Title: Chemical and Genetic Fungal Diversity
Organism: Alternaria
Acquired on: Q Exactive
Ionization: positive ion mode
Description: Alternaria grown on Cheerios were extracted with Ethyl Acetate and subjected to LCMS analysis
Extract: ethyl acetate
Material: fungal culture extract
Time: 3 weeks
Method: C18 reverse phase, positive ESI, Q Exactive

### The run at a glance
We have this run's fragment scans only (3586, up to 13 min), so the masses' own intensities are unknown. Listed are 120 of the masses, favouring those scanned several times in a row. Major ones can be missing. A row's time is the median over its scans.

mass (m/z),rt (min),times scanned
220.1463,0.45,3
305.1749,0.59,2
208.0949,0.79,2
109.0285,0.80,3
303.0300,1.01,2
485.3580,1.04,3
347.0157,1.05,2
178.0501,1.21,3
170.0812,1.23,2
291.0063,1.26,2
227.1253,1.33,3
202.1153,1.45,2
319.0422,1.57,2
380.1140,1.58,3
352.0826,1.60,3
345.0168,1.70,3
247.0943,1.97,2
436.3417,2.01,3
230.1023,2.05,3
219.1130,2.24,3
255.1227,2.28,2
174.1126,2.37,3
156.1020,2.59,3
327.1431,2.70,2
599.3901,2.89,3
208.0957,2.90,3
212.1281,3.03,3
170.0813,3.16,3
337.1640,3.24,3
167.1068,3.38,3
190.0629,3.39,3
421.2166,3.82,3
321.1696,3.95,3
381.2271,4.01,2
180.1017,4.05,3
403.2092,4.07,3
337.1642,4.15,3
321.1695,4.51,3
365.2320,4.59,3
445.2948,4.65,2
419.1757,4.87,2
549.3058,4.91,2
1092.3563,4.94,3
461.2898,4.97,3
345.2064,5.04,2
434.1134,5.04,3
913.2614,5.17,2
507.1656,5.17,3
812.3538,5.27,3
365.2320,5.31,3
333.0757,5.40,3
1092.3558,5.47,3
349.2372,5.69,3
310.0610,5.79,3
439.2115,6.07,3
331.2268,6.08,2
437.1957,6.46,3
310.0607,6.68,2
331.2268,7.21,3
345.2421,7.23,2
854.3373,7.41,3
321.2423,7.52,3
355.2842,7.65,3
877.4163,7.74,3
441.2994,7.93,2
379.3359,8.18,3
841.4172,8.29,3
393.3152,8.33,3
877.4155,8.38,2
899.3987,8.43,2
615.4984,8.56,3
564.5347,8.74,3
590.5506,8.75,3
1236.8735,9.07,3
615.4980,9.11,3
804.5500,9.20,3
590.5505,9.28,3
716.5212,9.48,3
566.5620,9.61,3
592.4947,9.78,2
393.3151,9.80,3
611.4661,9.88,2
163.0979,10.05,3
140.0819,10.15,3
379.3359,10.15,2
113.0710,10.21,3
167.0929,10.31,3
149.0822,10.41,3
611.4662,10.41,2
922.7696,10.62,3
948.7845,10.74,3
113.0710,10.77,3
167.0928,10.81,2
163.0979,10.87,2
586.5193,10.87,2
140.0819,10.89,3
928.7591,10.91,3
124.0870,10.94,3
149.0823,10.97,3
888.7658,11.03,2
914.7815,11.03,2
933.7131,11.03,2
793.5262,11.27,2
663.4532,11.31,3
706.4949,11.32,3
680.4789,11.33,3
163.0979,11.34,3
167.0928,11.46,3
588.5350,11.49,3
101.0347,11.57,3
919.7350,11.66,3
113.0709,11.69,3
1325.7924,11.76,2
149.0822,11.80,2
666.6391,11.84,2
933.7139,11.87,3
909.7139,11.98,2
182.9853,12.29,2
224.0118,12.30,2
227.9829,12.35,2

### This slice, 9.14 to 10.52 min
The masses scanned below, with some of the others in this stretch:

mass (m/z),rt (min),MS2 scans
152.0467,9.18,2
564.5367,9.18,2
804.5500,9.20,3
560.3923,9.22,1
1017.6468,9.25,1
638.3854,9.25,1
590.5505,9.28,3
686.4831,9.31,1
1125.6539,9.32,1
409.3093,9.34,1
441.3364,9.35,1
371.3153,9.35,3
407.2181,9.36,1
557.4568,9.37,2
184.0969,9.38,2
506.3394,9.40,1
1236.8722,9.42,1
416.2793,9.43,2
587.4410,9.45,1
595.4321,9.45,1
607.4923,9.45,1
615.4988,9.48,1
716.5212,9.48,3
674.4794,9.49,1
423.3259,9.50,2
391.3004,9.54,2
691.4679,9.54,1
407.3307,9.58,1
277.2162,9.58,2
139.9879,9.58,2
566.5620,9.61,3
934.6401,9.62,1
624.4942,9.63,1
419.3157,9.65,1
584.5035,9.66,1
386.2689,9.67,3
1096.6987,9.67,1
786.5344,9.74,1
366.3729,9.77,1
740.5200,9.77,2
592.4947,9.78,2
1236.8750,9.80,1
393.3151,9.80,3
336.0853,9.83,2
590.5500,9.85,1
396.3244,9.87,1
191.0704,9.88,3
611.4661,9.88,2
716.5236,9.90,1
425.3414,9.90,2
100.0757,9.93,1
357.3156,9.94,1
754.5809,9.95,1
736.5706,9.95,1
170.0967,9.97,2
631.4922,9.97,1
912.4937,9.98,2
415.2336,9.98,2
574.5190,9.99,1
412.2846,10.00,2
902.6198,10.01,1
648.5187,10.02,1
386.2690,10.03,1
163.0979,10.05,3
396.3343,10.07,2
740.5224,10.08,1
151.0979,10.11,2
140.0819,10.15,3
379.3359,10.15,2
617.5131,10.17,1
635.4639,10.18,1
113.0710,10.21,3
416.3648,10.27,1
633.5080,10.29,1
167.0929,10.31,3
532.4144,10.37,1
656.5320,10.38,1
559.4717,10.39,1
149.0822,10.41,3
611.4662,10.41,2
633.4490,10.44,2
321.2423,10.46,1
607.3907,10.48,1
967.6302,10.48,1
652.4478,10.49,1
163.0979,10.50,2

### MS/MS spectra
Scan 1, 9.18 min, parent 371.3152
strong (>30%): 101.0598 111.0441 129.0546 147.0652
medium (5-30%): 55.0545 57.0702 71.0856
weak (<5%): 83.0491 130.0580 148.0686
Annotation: [M+H]+, C22H42O4, O(CC(CC)CCCC)C(=O)CCCCC(=O)OCC(CC)CCCC, Di(2-ethylhexyl) adipate [level 2]. Compound class: Lipids and lipid-like molecules > Fatty Acyls.
Peak formulas, by exact mass:
55.0545 C4H7+
57.0702 C4H9+ from *CCCC
71.0856 C5H11+
101.0598 C5H9O2+
111.0441 C6H7O2+
129.0546 C6H9O3+
147.0652 C6H11O4+

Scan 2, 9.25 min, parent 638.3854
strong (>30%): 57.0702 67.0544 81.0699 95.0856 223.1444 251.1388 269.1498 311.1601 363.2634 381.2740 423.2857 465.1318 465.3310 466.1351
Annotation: Fragments with one fitting formula: 95.0856 C7H11+, 81.0699 C6H9+, 67.0544 C5H7+, 57.0702 C4H9+.

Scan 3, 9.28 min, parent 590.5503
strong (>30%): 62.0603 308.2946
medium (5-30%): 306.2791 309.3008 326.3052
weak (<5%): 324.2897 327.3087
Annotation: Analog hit: Cer 36:2;O2 | [M+H-H2O]+ | delta +44.0262 | +C2H4O. Ion formula C38H72NO3+. The link is tentative.
Peak formulas, by exact mass:
308.2946 C20H38NO+
326.3052 C20H40NO2+

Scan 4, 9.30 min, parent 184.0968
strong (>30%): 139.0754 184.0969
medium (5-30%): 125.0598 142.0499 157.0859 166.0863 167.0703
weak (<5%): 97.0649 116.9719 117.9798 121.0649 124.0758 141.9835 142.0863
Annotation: Likely formula C9H13NO3 ([M+H]+, ion C9H14NO3+).
Structure candidates for C9H13NO3 [M+H]+, most likely first:
3-Aipta, CC(=O)C1=C(O)C(C(C)C)NC1=O 0.15
none of these 0.85
Peak formulas, by exact mass:
97.0649 C6H9O+
121.0649 C8H9O+
124.0758 C7H10NO+
125.0598 C7H9O2+
139.0754 C8H11O2+
142.0499 C6H8NO3+
142.0863 C7H12NO2+
157.0859 C8H13O3+
166.0863 C9H12NO2+
167.0703 C9H11O3+
184.0969 C9H14NO3+ (precursor)

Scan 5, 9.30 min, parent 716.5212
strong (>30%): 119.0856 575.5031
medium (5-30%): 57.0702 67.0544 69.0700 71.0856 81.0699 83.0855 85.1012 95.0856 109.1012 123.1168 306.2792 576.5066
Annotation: [M+H]+ of PE 34:2, C39H74NO8P (rule-based lipid annotation).
Peak formulas, by exact mass:
57.0702 C4H9+
67.0544 C5H7+
69.0700 C5H9+
71.0856 C5H11+
81.0699 C6H9+
83.0855 C6H11+
85.1012 C6H13+
95.0856 C7H11+
109.1012 C8H13+
119.0856 C9H11+
123.1168 C9H15+
306.2792 C20H36NO+
575.5031 C37H67O4+

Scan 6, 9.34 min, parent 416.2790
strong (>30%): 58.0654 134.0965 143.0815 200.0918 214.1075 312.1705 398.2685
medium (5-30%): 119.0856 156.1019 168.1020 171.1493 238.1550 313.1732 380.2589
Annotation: Likely formula C25H37NO4 ([M+H]+, ion C25H38NO4+).
Structure candidates for C25H37NO4 [M+H]+, most likely first:
CC1CC(C)C2C(C=CC(C3(C)OC3C)C2C(=O)C2=C(O)C(C(C)C)N(C)C2=O)C1 0.27
none of these 0.73
Peak formulas, by exact mass:
58.0654 C3H8N+
119.0856 C9H11+
134.0965 C9H12N+
156.1019 C8H14NO2+
168.1020 C9H14NO2+
200.0918 C9H14NO4+
214.1075 C10H16NO4+
380.2589 C25H34NO2+
398.2685 C25H36NO3+

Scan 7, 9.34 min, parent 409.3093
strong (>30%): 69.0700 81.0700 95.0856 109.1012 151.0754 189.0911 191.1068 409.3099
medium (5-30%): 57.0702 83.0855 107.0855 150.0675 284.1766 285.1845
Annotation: Best ion formula, uncertain: C28H41O2+.
Peak formulas, by exact mass:
57.0702 C4H9+
69.0700 C5H9+
81.0700 C6H9+
83.0855 C6H11+
95.0856 C7H11+
107.0855 C8H11+
109.1012 C8H13+
150.0675 C9H10O2+•
151.0754 C9H11O2+
189.0911 C12H13O2+
191.1068 C12H15O2+
284.1766 C19H24O2+•
285.1845 C19H25O2+
409.3099 C28H41O2+ (precursor)

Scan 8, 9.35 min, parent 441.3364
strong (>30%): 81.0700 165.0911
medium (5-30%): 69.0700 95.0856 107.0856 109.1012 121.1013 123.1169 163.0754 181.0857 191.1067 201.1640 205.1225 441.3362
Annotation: Composition C29H45O3+; not identified further. Likely class: Prenol lipids.
Peak formulas, by exact mass:
69.0700 C5H9+
81.0700 C6H9+
95.0856 C7H11+
107.0856 C8H11+
109.1012 C8H13+
121.1013 C9H13+
123.1169 C9H15+
163.0754 C10H11O2+
165.0911 C10H13O2+
181.0857 C10H13O3+
191.1067 C12H15O2+
201.1640 C15H21+
205.1225 C13H17O2+
441.3362 C29H45O3+ (precursor)

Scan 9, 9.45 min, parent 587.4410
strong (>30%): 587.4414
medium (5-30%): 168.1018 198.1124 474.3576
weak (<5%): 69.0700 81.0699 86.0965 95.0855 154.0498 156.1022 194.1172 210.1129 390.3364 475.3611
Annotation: Likely formula C35H58N2O5 ([M+H]+, ion C35H59N2O5+).
Peak formulas, by exact mass:
69.0700 C5H9+
81.0699 C6H9+
86.0965 C5H12N+
95.0855 C7H11+
154.0498 C7H8NO3+
156.1022 C8H14NO2+
168.1018 C9H14NO2+
194.1172 C11H16NO2+
198.1124 C10H16NO3+
210.1129 C11H16NO3+
390.3364 C25H44NO2+
474.3576 C29H48NO4+
587.4414 C35H59N2O5+ (precursor)

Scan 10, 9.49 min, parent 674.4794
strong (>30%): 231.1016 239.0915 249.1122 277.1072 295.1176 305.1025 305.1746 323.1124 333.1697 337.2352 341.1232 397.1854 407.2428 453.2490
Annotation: Unassigned.

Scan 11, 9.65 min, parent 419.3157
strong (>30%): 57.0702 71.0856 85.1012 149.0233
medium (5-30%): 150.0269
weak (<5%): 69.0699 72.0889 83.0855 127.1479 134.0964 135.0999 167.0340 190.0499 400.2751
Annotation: Likely formula C26H42O4 ([M+H]+, ion C26H43O4+). Likely class: Benzene and substituted derivatives.
Peak formulas, by exact mass:
57.0702 C4H9+
71.0856 C5H11+
85.1012 C6H13+
127.1479 C9H19+
149.0233 C8H5O3+
167.0340 C8H7O4+

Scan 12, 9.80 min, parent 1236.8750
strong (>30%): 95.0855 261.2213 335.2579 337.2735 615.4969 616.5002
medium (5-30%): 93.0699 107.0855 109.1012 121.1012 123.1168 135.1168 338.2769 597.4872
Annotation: Fragments with one fitting formula: 135.1168 C10H15+, 123.1168 C9H15+, 121.1012 C9H13+, 109.1012 C8H13+, 107.0855 C8H11+, 95.0855 C7H11+, 93.0699 C7H9+.

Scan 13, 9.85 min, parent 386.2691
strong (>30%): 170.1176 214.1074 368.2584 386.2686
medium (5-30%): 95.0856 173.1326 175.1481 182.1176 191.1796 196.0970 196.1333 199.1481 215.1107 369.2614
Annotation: Likely formula C24H35NO3 ([M+H]+, ion C24H36NO3+).
Peak formulas, by exact mass:
95.0856 C7H11+
170.1176 C9H16NO2+
173.1326 C13H17+
175.1481 C13H19+
182.1176 C10H16NO2+
191.1796 C14H23+
196.0970 C10H14NO3+
196.1333 C11H18NO2+
199.1481 C15H19+
368.2584 C24H34NO2+
386.2686 C24H36NO3+ (precursor)

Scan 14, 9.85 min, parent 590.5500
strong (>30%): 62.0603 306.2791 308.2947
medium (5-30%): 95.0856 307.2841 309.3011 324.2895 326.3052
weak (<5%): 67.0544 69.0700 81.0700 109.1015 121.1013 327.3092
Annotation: Likely formula C38H71NO3 ([M+H]+, ion C38H72NO3+).
Peak formulas, by exact mass:
62.0603 C2H8NO+
69.0700 C5H9+
95.0856 C7H11+
306.2791 C20H36NO+
308.2947 C20H38NO+
324.2895 C20H38NO2+
326.3052 C20H40NO2+

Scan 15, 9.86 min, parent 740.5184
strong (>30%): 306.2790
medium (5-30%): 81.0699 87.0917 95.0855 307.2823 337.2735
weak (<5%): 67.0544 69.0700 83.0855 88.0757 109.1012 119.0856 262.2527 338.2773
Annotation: Tentatively the lipid PE 34:1 (C39H76NO8P, [M+Na]+). Another ion of the same compound would help confirm this.
Peak formulas, by exact mass:
67.0544 C5H7+
81.0699 C6H9+
95.0855 C7H11+
306.2790 C20H36NO+
337.2735 C21H37O3+

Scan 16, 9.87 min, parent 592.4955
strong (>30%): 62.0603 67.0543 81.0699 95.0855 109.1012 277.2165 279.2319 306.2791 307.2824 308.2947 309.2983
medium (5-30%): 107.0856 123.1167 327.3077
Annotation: Best ion formula, uncertain: C36H66NO5+. A better scan would help confirm this.
Peak formulas, by exact mass:
67.0543 C5H7+
81.0699 C6H9+
95.0855 C7H11+
107.0856 C8H11+
109.1012 C8H13+
123.1167 C9H15+
277.2165 C18H29O2+
279.2319 C18H31O2+
306.2791 C20H36NO+
308.2947 C20H38NO+

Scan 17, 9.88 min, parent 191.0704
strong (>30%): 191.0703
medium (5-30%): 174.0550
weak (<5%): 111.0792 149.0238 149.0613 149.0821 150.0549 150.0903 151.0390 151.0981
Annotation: Composition C11H11O3+; not identified further. A better scan would help confirm this.

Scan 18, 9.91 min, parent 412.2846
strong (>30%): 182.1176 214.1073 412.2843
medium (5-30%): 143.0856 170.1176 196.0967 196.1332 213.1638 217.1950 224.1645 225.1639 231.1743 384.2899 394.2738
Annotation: Composition C26H38NO3+; not identified further. Likely class: Prenol lipids.
Peak formulas, by exact mass:
143.0856 C11H11+
170.1176 C9H16NO2+
182.1176 C10H16NO2+
196.0967 C10H14NO3+
196.1332 C11H18NO2+
213.1638 C16H21+
217.1950 C16H25+
224.1645 C13H22NO2+
225.1639 C17H21+
231.1743 C16H23O+
384.2899 C25H38NO2+
394.2738 C26H36NO2+
412.2843 C26H38NO3+ (precursor)

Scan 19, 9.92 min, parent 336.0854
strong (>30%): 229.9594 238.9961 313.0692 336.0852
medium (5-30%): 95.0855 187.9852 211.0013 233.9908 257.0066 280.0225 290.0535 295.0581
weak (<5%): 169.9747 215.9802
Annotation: Mass differences fit C4H8 to 280.0225. Fragments with one fitting formula: 95.0855 C7H11+.

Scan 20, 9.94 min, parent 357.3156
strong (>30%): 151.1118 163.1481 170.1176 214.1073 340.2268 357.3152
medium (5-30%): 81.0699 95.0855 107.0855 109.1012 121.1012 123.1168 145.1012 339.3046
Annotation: Likely formula C25H40O ([M+H]+, ion C25H41O+).
Peak formulas, by exact mass:
81.0699 C6H9+
95.0855 C7H11+
107.0855 C8H11+
109.1012 C8H13+
121.1012 C9H13+
123.1168 C9H15+
145.1012 C11H13+
151.1118 C10H15O+
163.1481 C12H19+
339.3046 C25H39+
357.3152 C25H41O+ (precursor)

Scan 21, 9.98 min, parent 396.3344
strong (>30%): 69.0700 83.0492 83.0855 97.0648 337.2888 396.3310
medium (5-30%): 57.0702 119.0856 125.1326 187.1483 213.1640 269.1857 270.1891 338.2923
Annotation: Fragments with one fitting formula: 125.1326 C9H17+, 119.0856 C9H11+, 97.0648 C6H9O+, 83.0855 C6H11+, 83.0492 C5H7O+, 69.0700 C5H9+, 57.0702 C4H9+.

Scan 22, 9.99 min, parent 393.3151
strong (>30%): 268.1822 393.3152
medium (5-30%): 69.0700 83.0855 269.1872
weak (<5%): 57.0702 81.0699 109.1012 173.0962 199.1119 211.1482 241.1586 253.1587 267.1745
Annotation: Tentatively Ergosta-4,6,8(14),22-tetraen-3-one, CC(C)C(C)C=CC(C)C1CCC2=C3C=CC4=CC(=O)CCC4(C)C3CCC21C (C28H40O, [M+H]+).
Structure candidates for C28H40O [M+H]+, most likely first:
Ergosta-4,6,8(14),22-tetraen-3-one, CC(C)C(C)C=CC(C)C1CCC2=C3C=CC4=CC(=O)CCC4(C)C3CCC21C 0.68
none of these 0.32
Peak formulas, by exact mass:
57.0702 C4H9+
69.0700 C5H9+
81.0699 C6H9+
83.0855 C6H11+
109.1012 C8H13+
173.0962 C12H13O+
199.1119 C14H15O+
211.1482 C16H19+
241.1586 C17H21O+
253.1587 C18H21O+
267.1745 C19H23O+
268.1822 C19H24O+•
393.3152 C28H41O+ (precursor)

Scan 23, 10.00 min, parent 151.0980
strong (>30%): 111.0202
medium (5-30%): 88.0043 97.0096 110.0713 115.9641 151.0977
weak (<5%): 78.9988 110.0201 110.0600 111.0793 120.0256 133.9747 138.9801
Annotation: Best ion formula, uncertain: C7H11N4+. Some main peaks are unassigned, so the spectrum may be mixed.

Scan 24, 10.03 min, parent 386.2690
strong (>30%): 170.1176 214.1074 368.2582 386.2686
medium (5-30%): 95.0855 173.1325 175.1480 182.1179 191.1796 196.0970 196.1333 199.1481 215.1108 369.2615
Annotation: Likely formula C24H35NO3 ([M+H]+, ion C24H36NO3+).
Peak formulas, by exact mass:
95.0855 C7H11+
170.1176 C9H16NO2+
173.1325 C13H17+
175.1480 C13H19+
182.1179 C10H16NO2+
191.1796 C14H23+
196.0970 C10H14NO3+
196.1333 C11H18NO2+
199.1481 C15H19+
368.2582 C24H34NO2+
386.2686 C24H36NO3+ (precursor)

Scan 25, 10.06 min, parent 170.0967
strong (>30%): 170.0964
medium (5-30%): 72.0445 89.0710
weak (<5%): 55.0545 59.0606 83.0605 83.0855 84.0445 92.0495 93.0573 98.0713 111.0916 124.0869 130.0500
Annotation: Composition C12H12N+; not identified further.

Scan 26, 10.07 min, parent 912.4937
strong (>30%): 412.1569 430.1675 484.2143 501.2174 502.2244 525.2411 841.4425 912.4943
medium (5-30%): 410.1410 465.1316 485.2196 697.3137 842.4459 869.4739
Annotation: Best ion formula, uncertain: C46H74NO17+. Another ion of the same compound would help confirm this.
Peak formulas, by exact mass:
410.1410 C16H26O12+•
501.2174 C20H37O14+
525.2411 C22H39NO13+•
697.3137 C30H51NO17+•
912.4943 C46H74NO17+ (precursor)

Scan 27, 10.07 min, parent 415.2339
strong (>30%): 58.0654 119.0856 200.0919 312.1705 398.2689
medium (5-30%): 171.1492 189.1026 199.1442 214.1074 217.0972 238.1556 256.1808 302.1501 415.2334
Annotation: Likely Tentoxin, CC(C)CC1NC(=O)C(C)N(C)C(=O)CNC(=O)C(=Cc2ccccc2)N(C)C1=O or a close isomer (C22H30N4O4, [M+H]+). Likely class: Carboxylic acids and derivatives.
Peak formulas, by exact mass:
58.0654 C3H8N+
119.0856 C9H11+
171.1492 C9H19N2O+
189.1026 C11H13N2O+
199.1442 C10H19N2O2+
200.0919 C9H14NO4+
214.1074 C10H16NO4+
217.0972 C12H13N2O2+
238.1556 C12H20N3O2+
256.1808 C16H22N3+
302.1501 C16H20N3O3+
312.1705 C18H22N3O2+
415.2334 C22H31N4O4+ (precursor)

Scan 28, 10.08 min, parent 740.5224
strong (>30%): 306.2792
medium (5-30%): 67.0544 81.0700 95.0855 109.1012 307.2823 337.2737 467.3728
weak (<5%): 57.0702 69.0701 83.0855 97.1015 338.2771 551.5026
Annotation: Likely formula C41H74NO8P ([M+H]+, ion C41H75NO8P+). Likely class: Glycerophospholipids.
Peak formulas, by exact mass:
67.0544 C5H7+
69.0701 C5H9+
81.0700 C6H9+
95.0855 C7H11+
109.1012 C8H13+
306.2792 C20H36NO+
337.2737 C21H37O3+
467.3728 C28H51O5+

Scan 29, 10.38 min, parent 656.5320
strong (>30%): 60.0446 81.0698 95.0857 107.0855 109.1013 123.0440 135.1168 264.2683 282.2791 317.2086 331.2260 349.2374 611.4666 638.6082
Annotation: Fragments with one fitting formula: 135.1168 C10H15+, 123.0440 C7H7O2+, 109.1013 C8H13+, 107.0855 C8H11+, 95.0857 C7H11+, 81.0698 C6H9+, 60.0446 C2H6NO+.

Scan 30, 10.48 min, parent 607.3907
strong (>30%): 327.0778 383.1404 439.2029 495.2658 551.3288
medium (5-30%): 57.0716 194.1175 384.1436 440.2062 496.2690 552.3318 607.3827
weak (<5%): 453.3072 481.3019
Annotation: Likely formula C38H55O4P ([M+H]+, ion C38H56O4P+). Likely class: Organic phosphoric acids and derivatives.
Structure candidates for C38H55O4P [M+H]+, most likely first:
CC(C)(C)c1ccc(OP(=O)(Oc2ccc(C(C)(C)C)cc2C(C)(C)C)Oc2ccc(C(C)(C)C)cc2C(C)(C)C)cc1 (in silico) 0.20
none of these 0.80
Peak formulas, by exact mass:
327.0778 C18H16O4P+
383.1404 C22H24O4P+
439.2029 C26H32O4P+
495.2658 C30H40O4P+
551.3288 C34H48O4P+

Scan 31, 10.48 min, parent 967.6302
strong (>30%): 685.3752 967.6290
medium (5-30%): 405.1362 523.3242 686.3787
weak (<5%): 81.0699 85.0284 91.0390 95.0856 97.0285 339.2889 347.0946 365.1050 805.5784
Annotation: Mass differences fit C6H10O5 to 805.5784. Fragments with one fitting formula: 97.0285 C5H5O2+, 95.0856 C7H11+, 91.0390 C3H7O3+, 85.0284 C4H5O2+.

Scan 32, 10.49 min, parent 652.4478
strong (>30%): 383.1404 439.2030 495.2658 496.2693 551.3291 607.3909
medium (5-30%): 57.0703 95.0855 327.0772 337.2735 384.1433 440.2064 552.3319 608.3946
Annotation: Mass differences fit C2H7N to 607.3909. Fragments with one fitting formula: 95.0855 C7H11+, 57.0703 C4H9+.

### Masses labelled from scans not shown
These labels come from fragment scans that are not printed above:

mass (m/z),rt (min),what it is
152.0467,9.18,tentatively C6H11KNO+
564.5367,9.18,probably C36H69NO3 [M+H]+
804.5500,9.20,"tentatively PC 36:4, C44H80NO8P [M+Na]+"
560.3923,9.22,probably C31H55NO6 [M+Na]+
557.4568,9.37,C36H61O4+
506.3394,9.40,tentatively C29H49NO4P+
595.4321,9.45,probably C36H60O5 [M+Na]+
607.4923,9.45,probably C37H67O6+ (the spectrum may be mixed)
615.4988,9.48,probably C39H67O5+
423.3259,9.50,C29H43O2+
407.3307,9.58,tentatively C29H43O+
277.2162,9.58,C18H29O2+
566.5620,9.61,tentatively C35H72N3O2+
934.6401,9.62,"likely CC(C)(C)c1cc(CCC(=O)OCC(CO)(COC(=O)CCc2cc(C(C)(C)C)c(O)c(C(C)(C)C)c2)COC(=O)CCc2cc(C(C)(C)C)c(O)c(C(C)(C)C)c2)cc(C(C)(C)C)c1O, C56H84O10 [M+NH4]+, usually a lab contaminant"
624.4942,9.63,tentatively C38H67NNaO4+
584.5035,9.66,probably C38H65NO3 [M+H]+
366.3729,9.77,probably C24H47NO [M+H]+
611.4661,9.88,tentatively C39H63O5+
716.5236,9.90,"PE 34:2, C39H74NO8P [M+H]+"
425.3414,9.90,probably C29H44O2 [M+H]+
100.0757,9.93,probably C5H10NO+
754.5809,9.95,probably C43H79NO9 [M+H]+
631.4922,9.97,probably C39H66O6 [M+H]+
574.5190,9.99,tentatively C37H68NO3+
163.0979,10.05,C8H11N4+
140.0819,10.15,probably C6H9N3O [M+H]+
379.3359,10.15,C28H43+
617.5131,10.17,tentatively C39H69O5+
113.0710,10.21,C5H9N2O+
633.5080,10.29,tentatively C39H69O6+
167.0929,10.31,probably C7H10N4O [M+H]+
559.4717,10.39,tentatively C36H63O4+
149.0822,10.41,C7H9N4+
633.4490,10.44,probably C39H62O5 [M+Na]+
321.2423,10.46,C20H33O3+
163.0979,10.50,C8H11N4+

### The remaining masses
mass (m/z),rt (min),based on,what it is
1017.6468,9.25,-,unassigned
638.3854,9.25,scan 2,unassigned
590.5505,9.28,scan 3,C38H72NO3+
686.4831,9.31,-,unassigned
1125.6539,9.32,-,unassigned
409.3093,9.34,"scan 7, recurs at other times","tentatively C28H41O2+ (perhaps background, or a peak's tail)"
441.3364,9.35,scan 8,C29H45O3+
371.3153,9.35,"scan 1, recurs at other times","putatively Di(2-ethylhexyl) adipate, C22H42O4 [M+H]+, usually a lab contaminant (perhaps background, or a peak's tail)"
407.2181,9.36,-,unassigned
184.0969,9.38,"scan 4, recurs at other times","probably C9H13NO3 [M+H]+ (perhaps background, or a peak's tail)"
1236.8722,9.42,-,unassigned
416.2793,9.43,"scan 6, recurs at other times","probably C25H37NO4 [M+H]+ (perhaps background, or a peak's tail)"
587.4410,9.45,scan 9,probably C35H58N2O5 [M+H]+
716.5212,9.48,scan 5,"PE 34:2, C39H74NO8P [M+H]+"
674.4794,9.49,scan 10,unassigned
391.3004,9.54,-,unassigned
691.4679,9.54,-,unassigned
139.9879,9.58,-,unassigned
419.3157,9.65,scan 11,probably C26H42O4 [M+H]+
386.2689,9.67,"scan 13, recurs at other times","probably C24H35NO3 [M+H]+ (perhaps background, or a peak's tail)"
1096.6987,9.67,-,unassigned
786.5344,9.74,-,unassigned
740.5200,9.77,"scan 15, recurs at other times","tentatively PE 34:1, C39H76NO8P [M+Na]+ (perhaps background, or a peak's tail)"
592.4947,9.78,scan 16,tentatively C36H66NO5+
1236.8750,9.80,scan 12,unassigned
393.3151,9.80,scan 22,"tentatively Ergosta-4,6,8(14),22-tetraen-3-one, C28H40O [M+H]+"
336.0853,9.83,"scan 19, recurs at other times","unassigned (perhaps background, or a peak's tail)"
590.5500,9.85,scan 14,probably C38H71NO3 [M+H]+
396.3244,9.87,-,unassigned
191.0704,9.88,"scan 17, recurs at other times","probably C11H11O3+ (perhaps background, or a peak's tail)"
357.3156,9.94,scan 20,probably C25H40O [M+H]+
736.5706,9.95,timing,probably [M+H-H2O]+ of the molecule that gives 754.5809 (C43H79NO9)
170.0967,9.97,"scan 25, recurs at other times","probably C12H12N+ (perhaps background, or a peak's tail)"
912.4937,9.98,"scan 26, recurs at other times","tentatively C46H74NO17+ (perhaps background, or a peak's tail)"
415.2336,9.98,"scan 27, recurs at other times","likely Tentoxin or an isomer, C22H30N4O4 [M+H]+ (perhaps background, or a peak's tail)"
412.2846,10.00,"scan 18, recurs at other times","C26H38NO3+ (perhaps background, or a peak's tail)"
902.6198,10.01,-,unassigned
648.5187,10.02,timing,probably [M+NH4]+ of the molecule that gives 631.4922 (C39H66O6)
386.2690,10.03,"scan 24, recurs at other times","probably C24H35NO3 [M+H]+ (perhaps background, or a peak's tail)"
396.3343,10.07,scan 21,unassigned
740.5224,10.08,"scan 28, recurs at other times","probably C41H74NO8P [M+H]+ (perhaps background, or a peak's tail)"
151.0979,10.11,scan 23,tentatively C7H11N4+ (the spectrum may be mixed)
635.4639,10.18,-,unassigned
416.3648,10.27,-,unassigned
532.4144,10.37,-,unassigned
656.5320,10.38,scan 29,unassigned
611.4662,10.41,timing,probably [M+H]+ of the molecule that gives 633.4490 (C39H62O5)
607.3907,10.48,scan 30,probably C38H55O4P [M+H]+
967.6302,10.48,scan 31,unassigned
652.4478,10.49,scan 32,unassigned

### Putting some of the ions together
- At 9.95 min, 2 masses probably come from one molecule, C43H79NO9: 754.5809 [M+H]+ and 736.5706 [M+H-H2O]+.
- At 9.97 min, 2 masses probably come from one molecule, C39H66O6: 631.4922 [M+H]+ and 648.5187 [M+NH4]+.
- At 10.44 min, 2 masses probably come from one molecule, C39H62O5: 633.4490 [M+Na]+ and 611.4662 [M+H]+.